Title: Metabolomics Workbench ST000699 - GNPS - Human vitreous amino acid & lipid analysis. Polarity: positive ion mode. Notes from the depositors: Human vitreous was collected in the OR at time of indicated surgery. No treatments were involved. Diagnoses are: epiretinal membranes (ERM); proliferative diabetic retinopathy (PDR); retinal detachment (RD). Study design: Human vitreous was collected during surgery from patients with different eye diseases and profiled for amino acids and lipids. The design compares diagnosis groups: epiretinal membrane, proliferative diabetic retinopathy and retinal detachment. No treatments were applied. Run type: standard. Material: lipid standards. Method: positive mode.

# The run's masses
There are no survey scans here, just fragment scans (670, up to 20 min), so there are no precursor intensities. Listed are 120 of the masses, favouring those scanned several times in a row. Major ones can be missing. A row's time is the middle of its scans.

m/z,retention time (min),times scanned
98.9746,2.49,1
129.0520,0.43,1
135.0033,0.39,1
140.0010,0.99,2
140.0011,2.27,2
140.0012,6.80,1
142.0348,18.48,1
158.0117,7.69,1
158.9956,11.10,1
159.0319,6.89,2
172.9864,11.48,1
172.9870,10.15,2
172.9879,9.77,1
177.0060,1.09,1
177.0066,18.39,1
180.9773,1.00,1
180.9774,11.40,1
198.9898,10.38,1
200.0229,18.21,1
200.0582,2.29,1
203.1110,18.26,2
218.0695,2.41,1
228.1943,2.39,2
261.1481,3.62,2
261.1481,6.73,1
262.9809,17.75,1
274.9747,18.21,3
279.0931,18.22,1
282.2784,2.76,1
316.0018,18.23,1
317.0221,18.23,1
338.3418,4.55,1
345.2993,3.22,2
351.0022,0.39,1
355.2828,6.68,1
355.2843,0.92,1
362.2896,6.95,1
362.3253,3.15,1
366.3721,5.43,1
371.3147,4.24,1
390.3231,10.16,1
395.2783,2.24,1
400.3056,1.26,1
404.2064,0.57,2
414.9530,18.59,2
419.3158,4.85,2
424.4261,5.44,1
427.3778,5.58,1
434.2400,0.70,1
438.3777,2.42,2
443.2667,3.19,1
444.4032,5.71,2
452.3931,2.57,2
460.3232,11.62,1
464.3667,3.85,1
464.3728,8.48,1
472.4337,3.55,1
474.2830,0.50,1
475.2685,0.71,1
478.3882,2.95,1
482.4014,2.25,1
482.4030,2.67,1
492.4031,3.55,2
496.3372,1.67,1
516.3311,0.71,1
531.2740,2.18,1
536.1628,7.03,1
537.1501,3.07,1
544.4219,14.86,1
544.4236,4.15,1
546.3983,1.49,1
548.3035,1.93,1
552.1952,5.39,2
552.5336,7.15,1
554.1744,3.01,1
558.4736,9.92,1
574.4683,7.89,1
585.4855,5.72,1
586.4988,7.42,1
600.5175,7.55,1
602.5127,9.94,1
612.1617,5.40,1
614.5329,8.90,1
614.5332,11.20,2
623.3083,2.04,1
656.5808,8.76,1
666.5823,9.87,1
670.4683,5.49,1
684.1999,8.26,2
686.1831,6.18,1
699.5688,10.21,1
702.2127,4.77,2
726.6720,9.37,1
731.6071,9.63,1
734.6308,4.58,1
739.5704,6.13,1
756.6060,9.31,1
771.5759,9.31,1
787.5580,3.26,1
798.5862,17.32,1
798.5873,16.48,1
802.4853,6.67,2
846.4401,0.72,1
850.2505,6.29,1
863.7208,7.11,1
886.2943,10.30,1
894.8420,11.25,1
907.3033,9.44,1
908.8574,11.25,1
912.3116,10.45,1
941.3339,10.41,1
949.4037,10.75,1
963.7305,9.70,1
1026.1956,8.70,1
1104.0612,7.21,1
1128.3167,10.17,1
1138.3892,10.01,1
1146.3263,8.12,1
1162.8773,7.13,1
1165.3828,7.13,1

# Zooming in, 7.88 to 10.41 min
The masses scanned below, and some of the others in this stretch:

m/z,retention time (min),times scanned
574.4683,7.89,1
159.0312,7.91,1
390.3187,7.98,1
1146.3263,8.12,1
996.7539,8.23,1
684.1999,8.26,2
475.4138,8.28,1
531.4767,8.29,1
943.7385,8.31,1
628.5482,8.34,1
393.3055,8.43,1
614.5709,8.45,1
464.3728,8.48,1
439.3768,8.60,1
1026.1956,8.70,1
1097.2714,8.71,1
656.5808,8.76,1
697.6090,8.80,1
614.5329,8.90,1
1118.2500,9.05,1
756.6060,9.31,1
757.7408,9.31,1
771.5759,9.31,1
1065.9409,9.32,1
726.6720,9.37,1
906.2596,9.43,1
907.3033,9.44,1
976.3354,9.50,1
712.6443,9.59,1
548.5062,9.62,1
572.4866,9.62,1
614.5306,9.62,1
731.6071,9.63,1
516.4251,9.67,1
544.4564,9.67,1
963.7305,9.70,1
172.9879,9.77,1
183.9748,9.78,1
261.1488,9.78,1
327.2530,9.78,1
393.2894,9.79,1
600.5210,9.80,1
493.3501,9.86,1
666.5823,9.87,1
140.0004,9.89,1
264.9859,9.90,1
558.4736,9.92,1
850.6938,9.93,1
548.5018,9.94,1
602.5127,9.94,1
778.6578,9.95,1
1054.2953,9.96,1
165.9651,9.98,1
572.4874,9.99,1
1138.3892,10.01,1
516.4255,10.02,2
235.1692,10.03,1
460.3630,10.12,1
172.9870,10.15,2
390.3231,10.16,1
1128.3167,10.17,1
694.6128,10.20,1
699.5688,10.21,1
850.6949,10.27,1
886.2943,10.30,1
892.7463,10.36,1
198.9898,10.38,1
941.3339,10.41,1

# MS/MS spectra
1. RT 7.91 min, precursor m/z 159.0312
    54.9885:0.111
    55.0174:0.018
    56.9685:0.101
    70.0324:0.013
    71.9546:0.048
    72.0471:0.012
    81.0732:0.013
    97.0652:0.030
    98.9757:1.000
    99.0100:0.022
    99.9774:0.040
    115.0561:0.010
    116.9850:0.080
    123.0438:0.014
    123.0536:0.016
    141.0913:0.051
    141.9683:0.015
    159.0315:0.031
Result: Reads as inorganic or metal-containing ion. Confidence 0.80.

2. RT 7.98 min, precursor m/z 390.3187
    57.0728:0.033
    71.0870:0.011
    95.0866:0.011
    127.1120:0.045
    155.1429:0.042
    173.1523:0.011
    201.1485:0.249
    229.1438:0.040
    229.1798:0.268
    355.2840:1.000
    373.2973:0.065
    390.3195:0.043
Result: Best ion formula, uncertain: C21H44NO5+.

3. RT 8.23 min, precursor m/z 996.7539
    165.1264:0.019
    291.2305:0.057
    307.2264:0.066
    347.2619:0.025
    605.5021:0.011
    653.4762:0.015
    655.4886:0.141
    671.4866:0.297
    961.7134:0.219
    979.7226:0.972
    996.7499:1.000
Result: Best ion formula, uncertain: C60H102NO10+. Confidence 0.60.

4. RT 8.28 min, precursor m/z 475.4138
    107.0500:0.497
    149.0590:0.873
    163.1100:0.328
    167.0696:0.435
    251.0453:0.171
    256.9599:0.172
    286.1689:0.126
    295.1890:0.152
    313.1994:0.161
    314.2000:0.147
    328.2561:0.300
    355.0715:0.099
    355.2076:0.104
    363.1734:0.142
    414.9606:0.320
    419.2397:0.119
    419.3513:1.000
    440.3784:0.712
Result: Mass differences fit C4H8 to 419.3513. The ion is C31H55O3+. This scan alone may not settle the call.

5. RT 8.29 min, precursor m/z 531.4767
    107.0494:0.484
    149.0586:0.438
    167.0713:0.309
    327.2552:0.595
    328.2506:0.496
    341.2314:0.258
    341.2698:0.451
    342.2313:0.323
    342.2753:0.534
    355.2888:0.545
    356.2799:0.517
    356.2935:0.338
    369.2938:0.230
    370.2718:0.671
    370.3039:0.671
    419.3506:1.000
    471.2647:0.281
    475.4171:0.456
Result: Best ion formula, uncertain: C35H63O3+. This scan alone may not settle the call.

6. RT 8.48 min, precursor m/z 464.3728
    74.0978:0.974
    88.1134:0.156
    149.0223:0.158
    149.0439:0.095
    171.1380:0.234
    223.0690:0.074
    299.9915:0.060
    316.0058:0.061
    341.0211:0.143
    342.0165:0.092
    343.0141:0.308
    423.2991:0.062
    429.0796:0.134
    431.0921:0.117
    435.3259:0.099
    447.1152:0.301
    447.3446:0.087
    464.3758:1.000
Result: Best ion formula, uncertain: C28H50NO4+.

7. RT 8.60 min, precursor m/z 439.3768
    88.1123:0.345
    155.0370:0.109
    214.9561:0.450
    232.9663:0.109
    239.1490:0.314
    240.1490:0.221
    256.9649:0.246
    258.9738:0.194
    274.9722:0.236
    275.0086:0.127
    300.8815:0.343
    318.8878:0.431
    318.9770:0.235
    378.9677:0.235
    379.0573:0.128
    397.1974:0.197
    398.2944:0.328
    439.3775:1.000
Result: Low-mass fragments fit 88.1123 C5H14N+.

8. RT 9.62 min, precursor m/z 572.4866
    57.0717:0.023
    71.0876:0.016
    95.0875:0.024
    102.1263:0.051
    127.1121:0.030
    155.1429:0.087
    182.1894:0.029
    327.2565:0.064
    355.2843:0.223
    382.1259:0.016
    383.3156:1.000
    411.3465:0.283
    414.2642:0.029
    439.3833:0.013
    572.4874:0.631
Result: Level 3: TG 30:0 | C33H62O6 | [M+NH4]+. Only the total of carbons and double bonds is known.

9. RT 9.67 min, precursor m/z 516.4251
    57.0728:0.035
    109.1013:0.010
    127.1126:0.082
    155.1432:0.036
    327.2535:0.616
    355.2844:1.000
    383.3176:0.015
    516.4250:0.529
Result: The ion is C29H58NO6+. Confidence 1.00. Class: Glycerolipids.

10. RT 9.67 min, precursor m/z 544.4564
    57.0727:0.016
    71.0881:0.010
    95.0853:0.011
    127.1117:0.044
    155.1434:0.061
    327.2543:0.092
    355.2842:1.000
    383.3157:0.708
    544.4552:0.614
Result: Likely formula C31H58O6 ([M+NH4]+, ion C31H62NO6+). Confidence 0.99.

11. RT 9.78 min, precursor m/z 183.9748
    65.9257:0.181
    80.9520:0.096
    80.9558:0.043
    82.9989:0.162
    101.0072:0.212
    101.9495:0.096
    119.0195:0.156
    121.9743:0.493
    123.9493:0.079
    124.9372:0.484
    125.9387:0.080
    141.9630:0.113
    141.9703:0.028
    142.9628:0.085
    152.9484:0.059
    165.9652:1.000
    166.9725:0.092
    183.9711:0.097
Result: Reads as inorganic or metal-containing ion. Confidence 0.80.

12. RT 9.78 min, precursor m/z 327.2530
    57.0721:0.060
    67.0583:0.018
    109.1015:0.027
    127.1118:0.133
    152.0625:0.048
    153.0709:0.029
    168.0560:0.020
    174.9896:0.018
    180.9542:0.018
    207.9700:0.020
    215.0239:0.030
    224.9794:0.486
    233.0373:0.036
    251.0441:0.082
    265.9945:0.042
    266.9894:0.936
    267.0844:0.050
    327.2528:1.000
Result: Best ion formula, uncertain: C19H35O4+. The call may need more than this one scan.

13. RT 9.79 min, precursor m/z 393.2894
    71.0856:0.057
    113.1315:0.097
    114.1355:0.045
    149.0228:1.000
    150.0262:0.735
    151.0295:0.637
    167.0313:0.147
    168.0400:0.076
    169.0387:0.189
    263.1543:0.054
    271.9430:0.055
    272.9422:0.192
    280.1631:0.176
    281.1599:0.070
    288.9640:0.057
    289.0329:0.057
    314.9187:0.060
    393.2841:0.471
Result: Low-mass fragments fit 168.0400 C6H6N3O3+, 71.0856 C5H11+.

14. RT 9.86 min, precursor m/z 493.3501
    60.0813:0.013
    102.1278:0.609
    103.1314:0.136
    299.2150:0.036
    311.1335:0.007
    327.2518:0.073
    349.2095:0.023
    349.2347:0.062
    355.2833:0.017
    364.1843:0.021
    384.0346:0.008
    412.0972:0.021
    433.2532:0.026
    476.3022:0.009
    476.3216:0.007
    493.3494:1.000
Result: The ion is C27H50NaO6+.

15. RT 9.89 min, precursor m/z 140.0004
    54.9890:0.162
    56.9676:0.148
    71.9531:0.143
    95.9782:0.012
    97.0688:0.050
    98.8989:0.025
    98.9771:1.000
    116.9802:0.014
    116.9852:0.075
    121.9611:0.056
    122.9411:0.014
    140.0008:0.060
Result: Reads as inorganic or metal-containing ion. Confidence 0.80.

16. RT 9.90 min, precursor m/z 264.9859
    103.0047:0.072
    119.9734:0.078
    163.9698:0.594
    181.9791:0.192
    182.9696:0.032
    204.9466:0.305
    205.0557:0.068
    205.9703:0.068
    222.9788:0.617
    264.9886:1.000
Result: Reads as inorganic or metal-containing ion. Confidence 0.65.

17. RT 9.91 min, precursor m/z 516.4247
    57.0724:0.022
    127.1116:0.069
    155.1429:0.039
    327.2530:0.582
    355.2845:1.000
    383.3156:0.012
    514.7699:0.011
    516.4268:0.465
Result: The ion is C29H58NO6+. Confidence 1.00. Class: Glycerolipids.

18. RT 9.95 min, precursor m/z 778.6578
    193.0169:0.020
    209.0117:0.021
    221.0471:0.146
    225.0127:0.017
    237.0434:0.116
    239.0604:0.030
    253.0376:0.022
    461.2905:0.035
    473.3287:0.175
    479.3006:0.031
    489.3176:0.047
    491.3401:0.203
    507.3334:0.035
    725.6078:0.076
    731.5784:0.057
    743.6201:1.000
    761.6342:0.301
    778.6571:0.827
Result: Mass differences fit NH3 to 761.6342, H2O + NH3 to 743.6201.

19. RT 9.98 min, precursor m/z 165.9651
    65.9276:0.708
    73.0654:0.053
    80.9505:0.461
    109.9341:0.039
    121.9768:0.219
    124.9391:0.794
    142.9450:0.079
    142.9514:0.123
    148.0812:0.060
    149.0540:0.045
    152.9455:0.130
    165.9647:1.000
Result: Reads as inorganic or metal-containing ion. Confidence 0.80.

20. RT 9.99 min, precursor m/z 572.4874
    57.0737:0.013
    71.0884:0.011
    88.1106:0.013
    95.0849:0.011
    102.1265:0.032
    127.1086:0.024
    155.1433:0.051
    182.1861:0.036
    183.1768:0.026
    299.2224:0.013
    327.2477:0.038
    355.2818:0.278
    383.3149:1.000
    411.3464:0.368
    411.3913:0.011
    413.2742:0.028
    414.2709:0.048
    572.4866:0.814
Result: triacylglycerol; TG 30:0; C33H62O6; [M+NH4]+. Only the total of carbons and double bonds is known.

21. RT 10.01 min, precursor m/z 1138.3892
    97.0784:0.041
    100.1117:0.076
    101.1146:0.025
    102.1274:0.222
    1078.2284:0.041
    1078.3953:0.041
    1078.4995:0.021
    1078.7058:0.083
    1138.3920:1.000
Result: Low-mass fragments fit 102.1274 C6H16N+, 100.1117 C6H14N+.

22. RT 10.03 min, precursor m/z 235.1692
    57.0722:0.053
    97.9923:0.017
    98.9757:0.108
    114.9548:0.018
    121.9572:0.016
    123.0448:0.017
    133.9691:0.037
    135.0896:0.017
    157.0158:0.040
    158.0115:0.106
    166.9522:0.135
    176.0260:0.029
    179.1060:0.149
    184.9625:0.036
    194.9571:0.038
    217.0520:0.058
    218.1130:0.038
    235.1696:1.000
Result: Mass differences fit C4H8 to 179.1060. Best ion formula, uncertain: C15H23O2+. The call may need more than this one scan.

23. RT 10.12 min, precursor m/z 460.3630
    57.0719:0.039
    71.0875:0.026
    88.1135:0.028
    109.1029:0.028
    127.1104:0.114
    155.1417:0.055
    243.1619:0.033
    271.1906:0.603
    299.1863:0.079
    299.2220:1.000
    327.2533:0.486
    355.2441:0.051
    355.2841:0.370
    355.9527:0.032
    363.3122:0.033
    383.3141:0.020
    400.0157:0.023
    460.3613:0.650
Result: Likely formula C25H46O6 ([M+NH4]+, ion C25H50NO6+). Confidence 0.99.

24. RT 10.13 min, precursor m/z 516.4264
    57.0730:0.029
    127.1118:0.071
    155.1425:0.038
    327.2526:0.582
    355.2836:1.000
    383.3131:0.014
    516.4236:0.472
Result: Likely formula C29H54O6 ([M+NH4]+, ion C29H58NO6+). Confidence 0.99. Class: Glycerolipids.

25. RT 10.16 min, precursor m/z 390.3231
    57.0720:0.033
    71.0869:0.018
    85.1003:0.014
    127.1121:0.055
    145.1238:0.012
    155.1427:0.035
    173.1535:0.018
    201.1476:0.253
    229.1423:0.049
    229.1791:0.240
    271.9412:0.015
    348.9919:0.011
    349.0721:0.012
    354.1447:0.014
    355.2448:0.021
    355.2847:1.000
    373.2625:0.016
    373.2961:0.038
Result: Best ion formula, uncertain: C21H44NO5+.

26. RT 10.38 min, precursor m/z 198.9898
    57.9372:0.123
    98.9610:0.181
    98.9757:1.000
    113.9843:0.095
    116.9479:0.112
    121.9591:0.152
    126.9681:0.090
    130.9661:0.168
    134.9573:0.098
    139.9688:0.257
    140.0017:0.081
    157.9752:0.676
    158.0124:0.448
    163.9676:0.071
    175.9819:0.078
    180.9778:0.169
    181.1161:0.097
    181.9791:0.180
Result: Reads as inorganic or metal-containing ion. Confidence 0.80.

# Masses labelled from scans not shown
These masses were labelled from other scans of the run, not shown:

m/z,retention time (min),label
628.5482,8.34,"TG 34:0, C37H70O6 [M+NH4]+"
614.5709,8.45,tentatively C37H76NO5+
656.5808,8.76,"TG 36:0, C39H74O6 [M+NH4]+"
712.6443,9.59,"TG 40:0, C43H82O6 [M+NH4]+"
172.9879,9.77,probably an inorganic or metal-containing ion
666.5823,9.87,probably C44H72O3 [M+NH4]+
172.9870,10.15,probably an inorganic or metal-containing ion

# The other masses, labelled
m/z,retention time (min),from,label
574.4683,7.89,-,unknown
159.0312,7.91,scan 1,probably an inorganic or metal-containing ion
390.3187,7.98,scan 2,tentatively C21H44NO5+
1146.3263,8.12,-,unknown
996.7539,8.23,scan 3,tentatively C60H102NO10+
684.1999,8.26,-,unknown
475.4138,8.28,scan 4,probably C31H55O3+
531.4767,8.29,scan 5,tentatively C35H63O3+
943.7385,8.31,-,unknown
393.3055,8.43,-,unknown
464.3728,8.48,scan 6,tentatively C28H50NO4+
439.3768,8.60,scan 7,unknown
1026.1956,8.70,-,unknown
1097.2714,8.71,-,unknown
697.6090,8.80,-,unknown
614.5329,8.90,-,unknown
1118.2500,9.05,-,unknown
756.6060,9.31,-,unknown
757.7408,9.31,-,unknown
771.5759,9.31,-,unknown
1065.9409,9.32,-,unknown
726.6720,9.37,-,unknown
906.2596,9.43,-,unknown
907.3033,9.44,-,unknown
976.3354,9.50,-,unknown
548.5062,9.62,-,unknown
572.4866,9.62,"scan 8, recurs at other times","TG 30:0, C33H62O6 [M+NH4]+ (perhaps background, or a peak's tail)"
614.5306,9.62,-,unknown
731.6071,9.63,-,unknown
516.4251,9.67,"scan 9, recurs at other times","C29H58NO6+ (perhaps background, or a peak's tail)"
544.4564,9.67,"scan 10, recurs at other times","probably C31H58O6 [M+NH4]+ (perhaps background, or a peak's tail)"
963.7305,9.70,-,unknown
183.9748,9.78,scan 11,probably an inorganic or metal-containing ion
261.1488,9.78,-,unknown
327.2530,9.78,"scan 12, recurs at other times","tentatively C19H35O4+ (perhaps background, or a peak's tail)"
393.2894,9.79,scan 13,unknown
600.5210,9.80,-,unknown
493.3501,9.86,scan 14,probably C27H50NaO6+
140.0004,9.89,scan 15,probably an inorganic or metal-containing ion
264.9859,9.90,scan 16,probably an inorganic or metal-containing ion
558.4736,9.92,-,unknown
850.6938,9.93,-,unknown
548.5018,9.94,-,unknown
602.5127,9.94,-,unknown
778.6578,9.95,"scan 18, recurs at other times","unknown (perhaps background, or a peak's tail)"
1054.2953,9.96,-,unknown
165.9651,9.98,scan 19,probably an inorganic or metal-containing ion
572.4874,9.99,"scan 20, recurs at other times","TG 30:0, C33H62O6 [M+NH4]+ (perhaps background, or a peak's tail)"
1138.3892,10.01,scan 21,unknown
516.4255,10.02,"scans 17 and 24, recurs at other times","probably C29H54O6 [M+NH4]+ (perhaps background, or a peak's tail)"
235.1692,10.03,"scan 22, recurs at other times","tentatively C15H23O2+ (perhaps background, or a peak's tail)"
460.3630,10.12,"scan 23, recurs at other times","probably C25H46O6 [M+NH4]+ (perhaps background, or a peak's tail)"
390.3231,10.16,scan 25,tentatively C21H44NO5+
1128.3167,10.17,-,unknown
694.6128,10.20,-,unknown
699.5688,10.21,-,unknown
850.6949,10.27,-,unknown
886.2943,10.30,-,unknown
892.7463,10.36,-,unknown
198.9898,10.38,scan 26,probably an inorganic or metal-containing ion
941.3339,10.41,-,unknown